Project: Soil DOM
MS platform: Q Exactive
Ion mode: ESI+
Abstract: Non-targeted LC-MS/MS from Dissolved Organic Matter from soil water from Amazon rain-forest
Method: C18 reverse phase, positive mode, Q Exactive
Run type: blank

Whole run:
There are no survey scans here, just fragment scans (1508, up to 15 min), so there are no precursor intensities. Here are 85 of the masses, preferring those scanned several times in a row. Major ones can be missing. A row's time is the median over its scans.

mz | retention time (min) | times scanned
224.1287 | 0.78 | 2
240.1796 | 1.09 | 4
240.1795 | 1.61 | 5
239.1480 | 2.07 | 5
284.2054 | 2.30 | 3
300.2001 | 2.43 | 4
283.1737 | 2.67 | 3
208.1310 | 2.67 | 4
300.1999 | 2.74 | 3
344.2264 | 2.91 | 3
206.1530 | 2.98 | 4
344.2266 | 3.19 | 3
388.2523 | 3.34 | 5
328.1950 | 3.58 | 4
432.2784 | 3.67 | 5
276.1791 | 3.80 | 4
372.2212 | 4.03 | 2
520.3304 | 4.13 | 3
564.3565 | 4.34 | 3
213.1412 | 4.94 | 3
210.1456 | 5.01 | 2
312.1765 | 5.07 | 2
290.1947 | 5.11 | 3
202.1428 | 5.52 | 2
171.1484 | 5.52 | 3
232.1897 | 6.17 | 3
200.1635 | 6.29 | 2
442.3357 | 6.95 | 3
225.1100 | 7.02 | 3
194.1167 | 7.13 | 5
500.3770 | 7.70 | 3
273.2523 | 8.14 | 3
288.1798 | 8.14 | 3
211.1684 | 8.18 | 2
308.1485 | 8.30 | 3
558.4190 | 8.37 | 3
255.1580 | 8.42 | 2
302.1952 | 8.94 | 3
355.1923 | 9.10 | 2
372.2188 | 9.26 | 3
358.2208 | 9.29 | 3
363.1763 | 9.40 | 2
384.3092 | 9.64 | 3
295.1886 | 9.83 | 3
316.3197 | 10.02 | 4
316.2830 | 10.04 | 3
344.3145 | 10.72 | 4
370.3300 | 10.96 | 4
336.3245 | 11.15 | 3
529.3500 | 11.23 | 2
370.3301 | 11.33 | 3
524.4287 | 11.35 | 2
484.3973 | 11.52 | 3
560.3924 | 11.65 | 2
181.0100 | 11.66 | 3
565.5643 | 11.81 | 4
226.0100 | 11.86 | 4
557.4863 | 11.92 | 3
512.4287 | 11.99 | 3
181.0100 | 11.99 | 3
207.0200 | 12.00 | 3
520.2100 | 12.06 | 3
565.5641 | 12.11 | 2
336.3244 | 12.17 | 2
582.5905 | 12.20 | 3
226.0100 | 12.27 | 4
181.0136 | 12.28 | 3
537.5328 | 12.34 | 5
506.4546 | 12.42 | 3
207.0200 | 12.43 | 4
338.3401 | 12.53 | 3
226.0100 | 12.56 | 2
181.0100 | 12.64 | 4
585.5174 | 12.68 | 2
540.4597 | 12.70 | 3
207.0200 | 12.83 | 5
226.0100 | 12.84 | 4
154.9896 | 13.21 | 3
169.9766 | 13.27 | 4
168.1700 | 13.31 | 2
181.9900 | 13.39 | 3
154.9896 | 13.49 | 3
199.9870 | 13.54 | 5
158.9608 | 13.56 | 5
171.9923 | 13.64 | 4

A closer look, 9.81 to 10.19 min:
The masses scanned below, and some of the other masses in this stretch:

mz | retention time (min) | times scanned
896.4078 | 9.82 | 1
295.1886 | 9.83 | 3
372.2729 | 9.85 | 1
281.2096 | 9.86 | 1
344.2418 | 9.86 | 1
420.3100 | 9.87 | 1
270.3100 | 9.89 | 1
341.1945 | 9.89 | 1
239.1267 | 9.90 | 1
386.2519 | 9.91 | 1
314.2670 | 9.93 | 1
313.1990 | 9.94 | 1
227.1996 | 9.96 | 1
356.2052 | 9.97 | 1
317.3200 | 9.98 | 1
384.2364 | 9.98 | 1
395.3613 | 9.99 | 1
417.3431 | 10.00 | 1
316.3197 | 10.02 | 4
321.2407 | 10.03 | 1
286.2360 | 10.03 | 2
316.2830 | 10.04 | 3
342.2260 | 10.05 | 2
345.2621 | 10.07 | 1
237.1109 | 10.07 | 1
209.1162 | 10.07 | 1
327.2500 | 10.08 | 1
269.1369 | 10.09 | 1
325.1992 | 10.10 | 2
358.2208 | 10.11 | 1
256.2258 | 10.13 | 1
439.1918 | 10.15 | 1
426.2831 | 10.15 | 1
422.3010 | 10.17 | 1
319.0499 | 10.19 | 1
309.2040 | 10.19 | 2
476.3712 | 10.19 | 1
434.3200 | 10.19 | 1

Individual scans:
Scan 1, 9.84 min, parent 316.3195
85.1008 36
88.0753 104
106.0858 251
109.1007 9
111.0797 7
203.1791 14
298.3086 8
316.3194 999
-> Ion formula C19H42NO2+; adduct and structure open. (p = 1.00).
Annotated peaks: 85.1008 = C6H13+; 316.3194 = precursor

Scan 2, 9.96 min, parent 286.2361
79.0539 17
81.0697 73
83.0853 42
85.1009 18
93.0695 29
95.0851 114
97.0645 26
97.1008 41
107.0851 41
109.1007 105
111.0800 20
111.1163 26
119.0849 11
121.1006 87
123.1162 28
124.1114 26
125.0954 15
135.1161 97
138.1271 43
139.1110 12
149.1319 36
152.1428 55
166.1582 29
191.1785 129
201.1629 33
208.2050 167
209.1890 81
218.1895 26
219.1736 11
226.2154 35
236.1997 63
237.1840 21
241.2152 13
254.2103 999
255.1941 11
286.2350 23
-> Ion formula C16H32NO3+; adduct and structure open. (p = 1.00).
Annotated peaks: 81.0697 = C6H9+; 83.0853 = C6H11+; 95.0851 = C7H11+ loss of C9H21NO3; 97.1008 = C7H13+ loss of C9H19NO3; 107.0851 = C8H11+; 109.1007 = C8H13+ loss of C8H19NO3; 121.1006 = C9H13+; 135.1161 = C10H15+; 138.1271 = C9H16N+ loss of C7H16O3; 152.1428 = C10H18N+ loss of C6H14O3; 191.1785 = C14H23+; 208.2050 = C14H26N+ loss of C2H6O3; 209.1890 = C14H25O+ loss of C2H7NO2; 236.1997 = C15H26NO+; 254.2103 = C15H28NO2+ loss of CH4O; 286.2350 = precursor

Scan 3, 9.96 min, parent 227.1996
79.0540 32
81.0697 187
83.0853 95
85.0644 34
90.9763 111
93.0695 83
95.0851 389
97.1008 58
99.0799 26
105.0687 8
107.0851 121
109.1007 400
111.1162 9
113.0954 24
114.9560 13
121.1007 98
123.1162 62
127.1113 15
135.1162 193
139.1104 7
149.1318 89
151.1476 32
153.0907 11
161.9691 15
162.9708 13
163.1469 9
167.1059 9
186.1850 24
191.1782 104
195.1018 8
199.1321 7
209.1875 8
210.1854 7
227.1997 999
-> Ion formula C14H27O2+; adduct and structure open. (p = 1.00).
Annotated peaks: 79.0540 = C6H7+; 81.0697 = C6H9+ loss of C8H18O2; 83.0853 = C6H11+ loss of C8H16O2; 85.0644 = C5H9O+ loss of C9H18O; 93.0695 = C7H9+; 95.0851 = C7H11+ loss of C7H16O2; 97.1008 = C7H13+ loss of C7H14O2; 99.0799 = C6H11O+ loss of C8H16O; 107.0851 = C8H11+; 109.1007 = C8H13+ loss of C6H14O2; 113.0954 = C7H13O+ loss of C7H14O; 121.1007 = C9H13+; 123.1162 = C9H15+ loss of C5H12O2; 149.1318 = C11H17+; 151.1476 = C11H19+ loss of C3H8O2; 191.1782 = C14H23+ loss of 2 H2O; 227.1997 = precursor

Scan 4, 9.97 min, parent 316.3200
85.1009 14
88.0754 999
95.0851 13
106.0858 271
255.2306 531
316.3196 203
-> Ion formula C19H42NO2+; adduct and structure open. (p = 0.99)

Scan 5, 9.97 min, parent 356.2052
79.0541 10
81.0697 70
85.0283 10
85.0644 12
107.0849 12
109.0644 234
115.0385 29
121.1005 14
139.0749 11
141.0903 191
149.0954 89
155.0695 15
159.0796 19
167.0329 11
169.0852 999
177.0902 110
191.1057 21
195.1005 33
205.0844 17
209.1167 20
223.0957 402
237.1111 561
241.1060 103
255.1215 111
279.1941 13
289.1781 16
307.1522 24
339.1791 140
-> Likely formula C18H26O6 ([M+NH4]+, ion C18H30NO6+). (p = 0.95).
Annotated peaks: 81.0697 = C6H9+; 109.0644 = C7H9O+; 141.0903 = C8H13O2+; 149.0954 = C10H13O+; 169.0852 = C9H13O3+ loss of C9H17NO3; 177.0902 = C11H13O2+ loss of C7H17NO4; 223.0957 = C12H15O4+ loss of C6H15NO2; 237.1111 = C13H17O4+ loss of C5H13NO2; 241.1060 = C12H17O5+ loss of C6H13NO; 255.1215 = C13H19O5+ loss of C5H11NO; 339.1791 = C18H27O6+ loss of NH3

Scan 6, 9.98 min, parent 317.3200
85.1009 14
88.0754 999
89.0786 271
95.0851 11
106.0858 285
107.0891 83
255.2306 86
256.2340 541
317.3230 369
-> Small ions: 106.0858 C4H12NO2+, 88.0754 C4H10NO+. Formula: undetermined. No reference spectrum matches.

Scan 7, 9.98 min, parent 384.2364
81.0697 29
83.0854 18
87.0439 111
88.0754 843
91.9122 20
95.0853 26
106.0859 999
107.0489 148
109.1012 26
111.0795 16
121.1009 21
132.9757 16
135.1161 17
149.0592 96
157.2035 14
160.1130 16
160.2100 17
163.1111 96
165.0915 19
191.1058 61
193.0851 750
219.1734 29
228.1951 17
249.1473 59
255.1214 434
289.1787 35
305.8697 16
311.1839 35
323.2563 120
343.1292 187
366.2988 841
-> Best ion formula, uncertain: C20H34NO6+. (p = 0.88).
Annotated peaks: 87.0439 = C4H7O2+; 107.0489 = C7H7O+; 149.0592 = C9H9O2+; 163.1111 = C11H15O+; 191.1058 = C12H15O2+ loss of C8H19NO4; 193.0851 = C11H13O3+ loss of C9H21NO3; 249.1473 = C15H21O3+ loss of C5H13NO3; 255.1214 = C13H19O5+ loss of C7H15NO

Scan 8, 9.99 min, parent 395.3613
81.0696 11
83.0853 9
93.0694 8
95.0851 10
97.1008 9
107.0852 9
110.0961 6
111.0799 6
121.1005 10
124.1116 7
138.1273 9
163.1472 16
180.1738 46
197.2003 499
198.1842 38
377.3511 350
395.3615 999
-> Best ion formula, uncertain: C24H47N2O2+. (p = 0.78).
Annotated peaks: 180.1738 = C12H22N+; 197.2003 = C12H25N2+ loss of C12H22O2; 198.1842 = C12H24NO+ loss of C12H23NO; 377.3511 = C24H45N2O+ loss of H2O; 395.3615 = precursor

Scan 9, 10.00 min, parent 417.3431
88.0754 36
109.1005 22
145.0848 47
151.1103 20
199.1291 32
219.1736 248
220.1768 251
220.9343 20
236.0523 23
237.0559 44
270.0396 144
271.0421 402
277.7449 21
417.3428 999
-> Best ion formula, uncertain: C24H46N2NaO2+. Another ion of the same compound would help confirm this.

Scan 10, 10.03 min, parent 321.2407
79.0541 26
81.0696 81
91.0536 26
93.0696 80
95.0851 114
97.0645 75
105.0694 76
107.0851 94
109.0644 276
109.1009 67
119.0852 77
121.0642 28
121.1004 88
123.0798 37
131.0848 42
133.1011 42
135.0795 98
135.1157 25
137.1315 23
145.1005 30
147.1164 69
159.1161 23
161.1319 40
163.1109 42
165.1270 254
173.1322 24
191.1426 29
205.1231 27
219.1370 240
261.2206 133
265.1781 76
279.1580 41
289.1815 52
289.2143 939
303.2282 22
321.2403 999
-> Ion formula C20H33O3+; adduct and structure open. (p = 1.00).
Annotated peaks: 81.0696 = C6H9+; 93.0696 = C7H9+; 95.0851 = C7H11+; 97.0645 = C6H9O+; 105.0694 = C8H9+; 107.0851 = C8H11+; 109.0644 = C7H9O+; 109.1009 = C8H13+; 119.0852 = C9H11+; 121.1004 = C9H13+; 131.0848 = C10H11+ loss of C10H22O3; 133.1011 = C10H13+ loss of C10H20O3; 135.0795 = C9H11O+ loss of C11H22O2; 147.1164 = C11H15+ loss of C9H18O3; 161.1319 = C12H17+ loss of C8H16O3; 163.1109 = C11H15O+ loss of C9H18O2; 165.1270 = C11H17O+ loss of C9H16O2; 219.1370 = C14H19O2+ loss of C6H14O; 261.2206 = C18H29O+ loss of C2H4O2; 265.1781 = C16H25O3+ loss of C4H8; 289.2143 = C19H29O2+ loss of CH4O; 321.2403 = precursor

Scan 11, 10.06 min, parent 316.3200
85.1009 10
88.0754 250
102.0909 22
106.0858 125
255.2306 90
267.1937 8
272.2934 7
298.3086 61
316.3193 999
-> Ion formula C19H42NO2+; adduct and structure open. (p = 1.00).
Annotated peaks: 298.3086 = C19H40NO+ loss of H2O; 316.3193 = precursor

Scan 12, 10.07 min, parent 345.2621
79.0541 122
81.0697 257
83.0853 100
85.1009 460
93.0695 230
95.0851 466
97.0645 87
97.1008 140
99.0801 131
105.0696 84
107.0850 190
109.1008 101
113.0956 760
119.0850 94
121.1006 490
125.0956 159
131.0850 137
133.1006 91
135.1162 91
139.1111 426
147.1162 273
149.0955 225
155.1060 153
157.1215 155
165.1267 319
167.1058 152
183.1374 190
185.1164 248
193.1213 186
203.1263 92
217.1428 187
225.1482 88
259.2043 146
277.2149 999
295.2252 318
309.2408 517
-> A weak lead: FA 18:1;O3 methyl ester, C19H36O5, [M+H]+. (p = 0.54).
Annotated peaks: 79.0541 = C6H7+; 81.0697 = C6H9+; 83.0853 = C6H11+; 85.1009 = C6H13+; 93.0695 = C7H9+; 95.0851 = C7H11+; 97.0645 = C6H9O+; 97.1008 = C7H13+; 99.0801 = C6H11O+; 105.0696 = C8H9+; 107.0850 = C8H11+; 109.1008 = C8H13+; 113.0956 = C7H13O+; 119.0850 = C9H11+; 121.1006 = C9H13+; 125.0956 = C8H13O+; 131.0850 = C10H11+; 133.1006 = C10H13+; 135.1162 = C10H15+; 139.1111 = C9H15O+; 147.1162 = C11H15+; 149.0955 = C10H13O+; 155.1060 = C9H15O2+ loss of C10H22O3; 157.1215 = C9H17O2+ loss of C10H20O3; 165.1267 = C11H17O+; 167.1058 = C10H15O2+; 183.1374 = C11H19O2+ loss of C8H18O3; 185.1164 = C10H17O3+ loss of C9H20O2; 203.1263 = C10H19O4+ loss of C9H18O; 217.1428 = C11H21O4+ loss of C8H16O; 259.2043 = C18H27O+; 277.2149 = C18H29O2+; 295.2252 = C18H31O3+; 309.2408 = C19H33O3+ loss of 2 H2O

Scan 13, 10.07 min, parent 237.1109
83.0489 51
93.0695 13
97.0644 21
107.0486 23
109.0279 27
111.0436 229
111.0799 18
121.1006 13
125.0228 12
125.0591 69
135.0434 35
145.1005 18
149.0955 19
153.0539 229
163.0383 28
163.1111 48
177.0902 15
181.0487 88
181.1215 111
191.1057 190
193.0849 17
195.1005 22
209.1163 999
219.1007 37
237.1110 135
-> Ion formula C13H17O4+; adduct and structure open. (p = 0.99).
Annotated peaks: 83.0489 = C5H7O+ loss of C8H10O3; 111.0436 = C6H7O2+ loss of C7H10O2; 125.0591 = C7H9O2+ loss of C6H8O2; 153.0539 = C8H9O3+ loss of C5H8O; 163.1111 = C11H15O+ loss of C2H2O3; 181.0487 = C9H9O4+ loss of C4H8; 181.1215 = C11H17O2+ loss of C2O2; 191.1057 = C12H15O2+ loss of CH2O2; 209.1163 = C12H17O3+ loss of CO; 237.1110 = precursor

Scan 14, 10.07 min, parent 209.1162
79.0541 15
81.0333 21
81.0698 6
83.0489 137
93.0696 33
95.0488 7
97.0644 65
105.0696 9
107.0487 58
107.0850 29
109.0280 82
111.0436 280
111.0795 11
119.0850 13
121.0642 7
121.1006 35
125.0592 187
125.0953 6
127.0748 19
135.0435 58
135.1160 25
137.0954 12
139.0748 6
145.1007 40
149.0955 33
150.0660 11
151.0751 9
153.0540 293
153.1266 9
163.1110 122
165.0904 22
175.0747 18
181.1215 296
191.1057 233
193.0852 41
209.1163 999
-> Ion formula C12H17O3+; adduct and structure open. (p = 0.99).
Annotated peaks: 79.0541 = C6H7+ loss of C6H10O3; 81.0333 = C5H5O+ loss of C7H12O2; 83.0489 = C5H7O+ loss of C7H10O2; 93.0696 = C7H9+ loss of C5H8O3; 97.0644 = C6H9O+ loss of C6H8O2; 107.0487 = C7H7O+ loss of C5H10O2; 107.0850 = C8H11+ loss of C4H6O3; 109.0280 = C6H5O2+ loss of C6H12O; 111.0436 = C6H7O2+ loss of C6H10O; 119.0850 = C9H11+ loss of C3H6O3; 121.1006 = C9H13+ loss of C3H4O3; 125.0592 = C7H9O2+ loss of C5H8O; 127.0748 = C7H11O2+ loss of C5H6O; 135.0435 = C8H7O2+ loss of C4H10O; 135.1160 = C10H15+ loss of C2H2O3; 137.0954 = C9H13O+ loss of C3H4O2; 145.1007 = C11H13+ loss of CH2O2 + H2O; 149.0955 = C10H13O+ loss of C2H4O2; 153.0540 = C8H9O3+ loss of C4H8; 163.1110 = C11H15O+ loss of CH2O2; 165.0904 = C10H13O2+ loss of C2H4O; 175.0747 = C11H11O2+; 181.1215 = C11H17O2+ loss of CO; 191.1057 = C12H15O2+ loss of H2O; 193.0852 = C11H13O3+ loss of CH4; 209.1163 = precursor

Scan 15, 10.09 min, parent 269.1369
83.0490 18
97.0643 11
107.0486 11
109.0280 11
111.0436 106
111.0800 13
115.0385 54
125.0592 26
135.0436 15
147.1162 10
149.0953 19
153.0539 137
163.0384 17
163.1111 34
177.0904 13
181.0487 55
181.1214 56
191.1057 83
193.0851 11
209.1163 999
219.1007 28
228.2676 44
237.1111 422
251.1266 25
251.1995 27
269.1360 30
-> Ion formula C14H21O5+; adduct and structure open. (p = 1.00).
Annotated peaks: 111.0436 = C6H7O2+ loss of C8H14O3; 115.0385 = C5H7O3+ loss of C9H14O2; 153.0539 = C8H9O3+ loss of C6H12O2; 181.0487 = C9H9O4+ loss of C5H12O; 181.1214 = C11H17O2+ loss of C3H4O3; 191.1057 = C12H15O2+ loss of C2H6O3; 209.1163 = C12H17O3+ loss of C2H4O2; 237.1111 = C13H17O4+ loss of CH4O; 269.1360 = precursor

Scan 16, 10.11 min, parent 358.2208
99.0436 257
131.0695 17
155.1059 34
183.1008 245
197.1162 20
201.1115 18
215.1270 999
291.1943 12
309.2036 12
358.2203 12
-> Best ion formula, uncertain: C18H32NO6+. Another ion of the same compound would help confirm this. (p = 0.83).
Annotated peaks: 99.0436 = C5H7O2+; 183.1008 = C10H15O3+ loss of C8H17NO3; 215.1270 = C11H19O4+ loss of C7H13NO2; 358.2203 = precursor

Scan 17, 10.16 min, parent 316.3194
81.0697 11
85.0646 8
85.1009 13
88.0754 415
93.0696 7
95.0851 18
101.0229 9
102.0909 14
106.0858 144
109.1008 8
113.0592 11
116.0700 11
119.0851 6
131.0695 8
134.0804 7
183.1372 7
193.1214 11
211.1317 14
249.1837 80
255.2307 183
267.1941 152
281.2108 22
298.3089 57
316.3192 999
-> Ion formula C19H42NO2+; adduct and structure open. (p = 1.00).
Annotated peaks: 95.0851 = C7H11+; 298.3089 = C19H40NO+ loss of H2O; 316.3192 = precursor

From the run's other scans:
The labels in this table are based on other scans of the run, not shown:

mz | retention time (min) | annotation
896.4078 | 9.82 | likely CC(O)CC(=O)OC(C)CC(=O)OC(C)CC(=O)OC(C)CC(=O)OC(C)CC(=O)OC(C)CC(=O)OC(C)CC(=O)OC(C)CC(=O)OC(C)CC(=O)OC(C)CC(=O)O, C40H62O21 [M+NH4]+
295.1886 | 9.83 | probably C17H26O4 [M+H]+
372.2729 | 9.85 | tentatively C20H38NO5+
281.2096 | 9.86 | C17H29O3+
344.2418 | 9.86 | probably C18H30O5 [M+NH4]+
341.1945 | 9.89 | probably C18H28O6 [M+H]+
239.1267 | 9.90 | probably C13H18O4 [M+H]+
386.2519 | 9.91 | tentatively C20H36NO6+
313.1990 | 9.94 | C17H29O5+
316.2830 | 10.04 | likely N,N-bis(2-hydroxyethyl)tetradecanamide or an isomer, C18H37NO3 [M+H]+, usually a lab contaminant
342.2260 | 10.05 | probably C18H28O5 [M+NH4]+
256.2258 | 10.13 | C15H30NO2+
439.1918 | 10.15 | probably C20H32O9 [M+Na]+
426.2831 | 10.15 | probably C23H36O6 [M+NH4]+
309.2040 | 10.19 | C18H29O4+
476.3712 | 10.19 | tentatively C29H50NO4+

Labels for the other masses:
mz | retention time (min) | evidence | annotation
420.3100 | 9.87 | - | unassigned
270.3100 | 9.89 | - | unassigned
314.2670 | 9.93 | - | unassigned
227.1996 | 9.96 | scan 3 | C14H27O2+
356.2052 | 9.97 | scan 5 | probably C18H26O6 [M+NH4]+
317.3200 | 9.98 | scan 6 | unassigned
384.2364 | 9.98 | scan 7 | tentatively C20H34NO6+
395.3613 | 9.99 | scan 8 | tentatively C24H47N2O2+
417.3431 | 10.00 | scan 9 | tentatively C24H46N2NaO2+
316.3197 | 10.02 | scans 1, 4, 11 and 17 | C19H42NO2+
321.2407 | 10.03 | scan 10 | C20H33O3+
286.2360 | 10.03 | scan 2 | C16H32NO3+
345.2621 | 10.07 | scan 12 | tentatively FA 18:1;O3 methyl ester, C19H36O5 [M+H]+
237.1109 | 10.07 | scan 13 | C13H17O4+
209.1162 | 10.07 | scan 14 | C12H17O3+
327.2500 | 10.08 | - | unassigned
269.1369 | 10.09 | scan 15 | C14H21O5+
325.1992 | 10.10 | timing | probably [M+H]+ of the molecule that gives 342.2260 (C18H28O5)
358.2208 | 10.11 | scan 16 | tentatively C18H32NO6+
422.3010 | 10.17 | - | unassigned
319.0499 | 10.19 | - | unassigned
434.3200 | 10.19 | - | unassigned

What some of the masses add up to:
- At 10.05 min, 2 masses probably come from one molecule, C18H28O5: 342.2260 [M+NH4]+ and 325.1992 [M+H]+.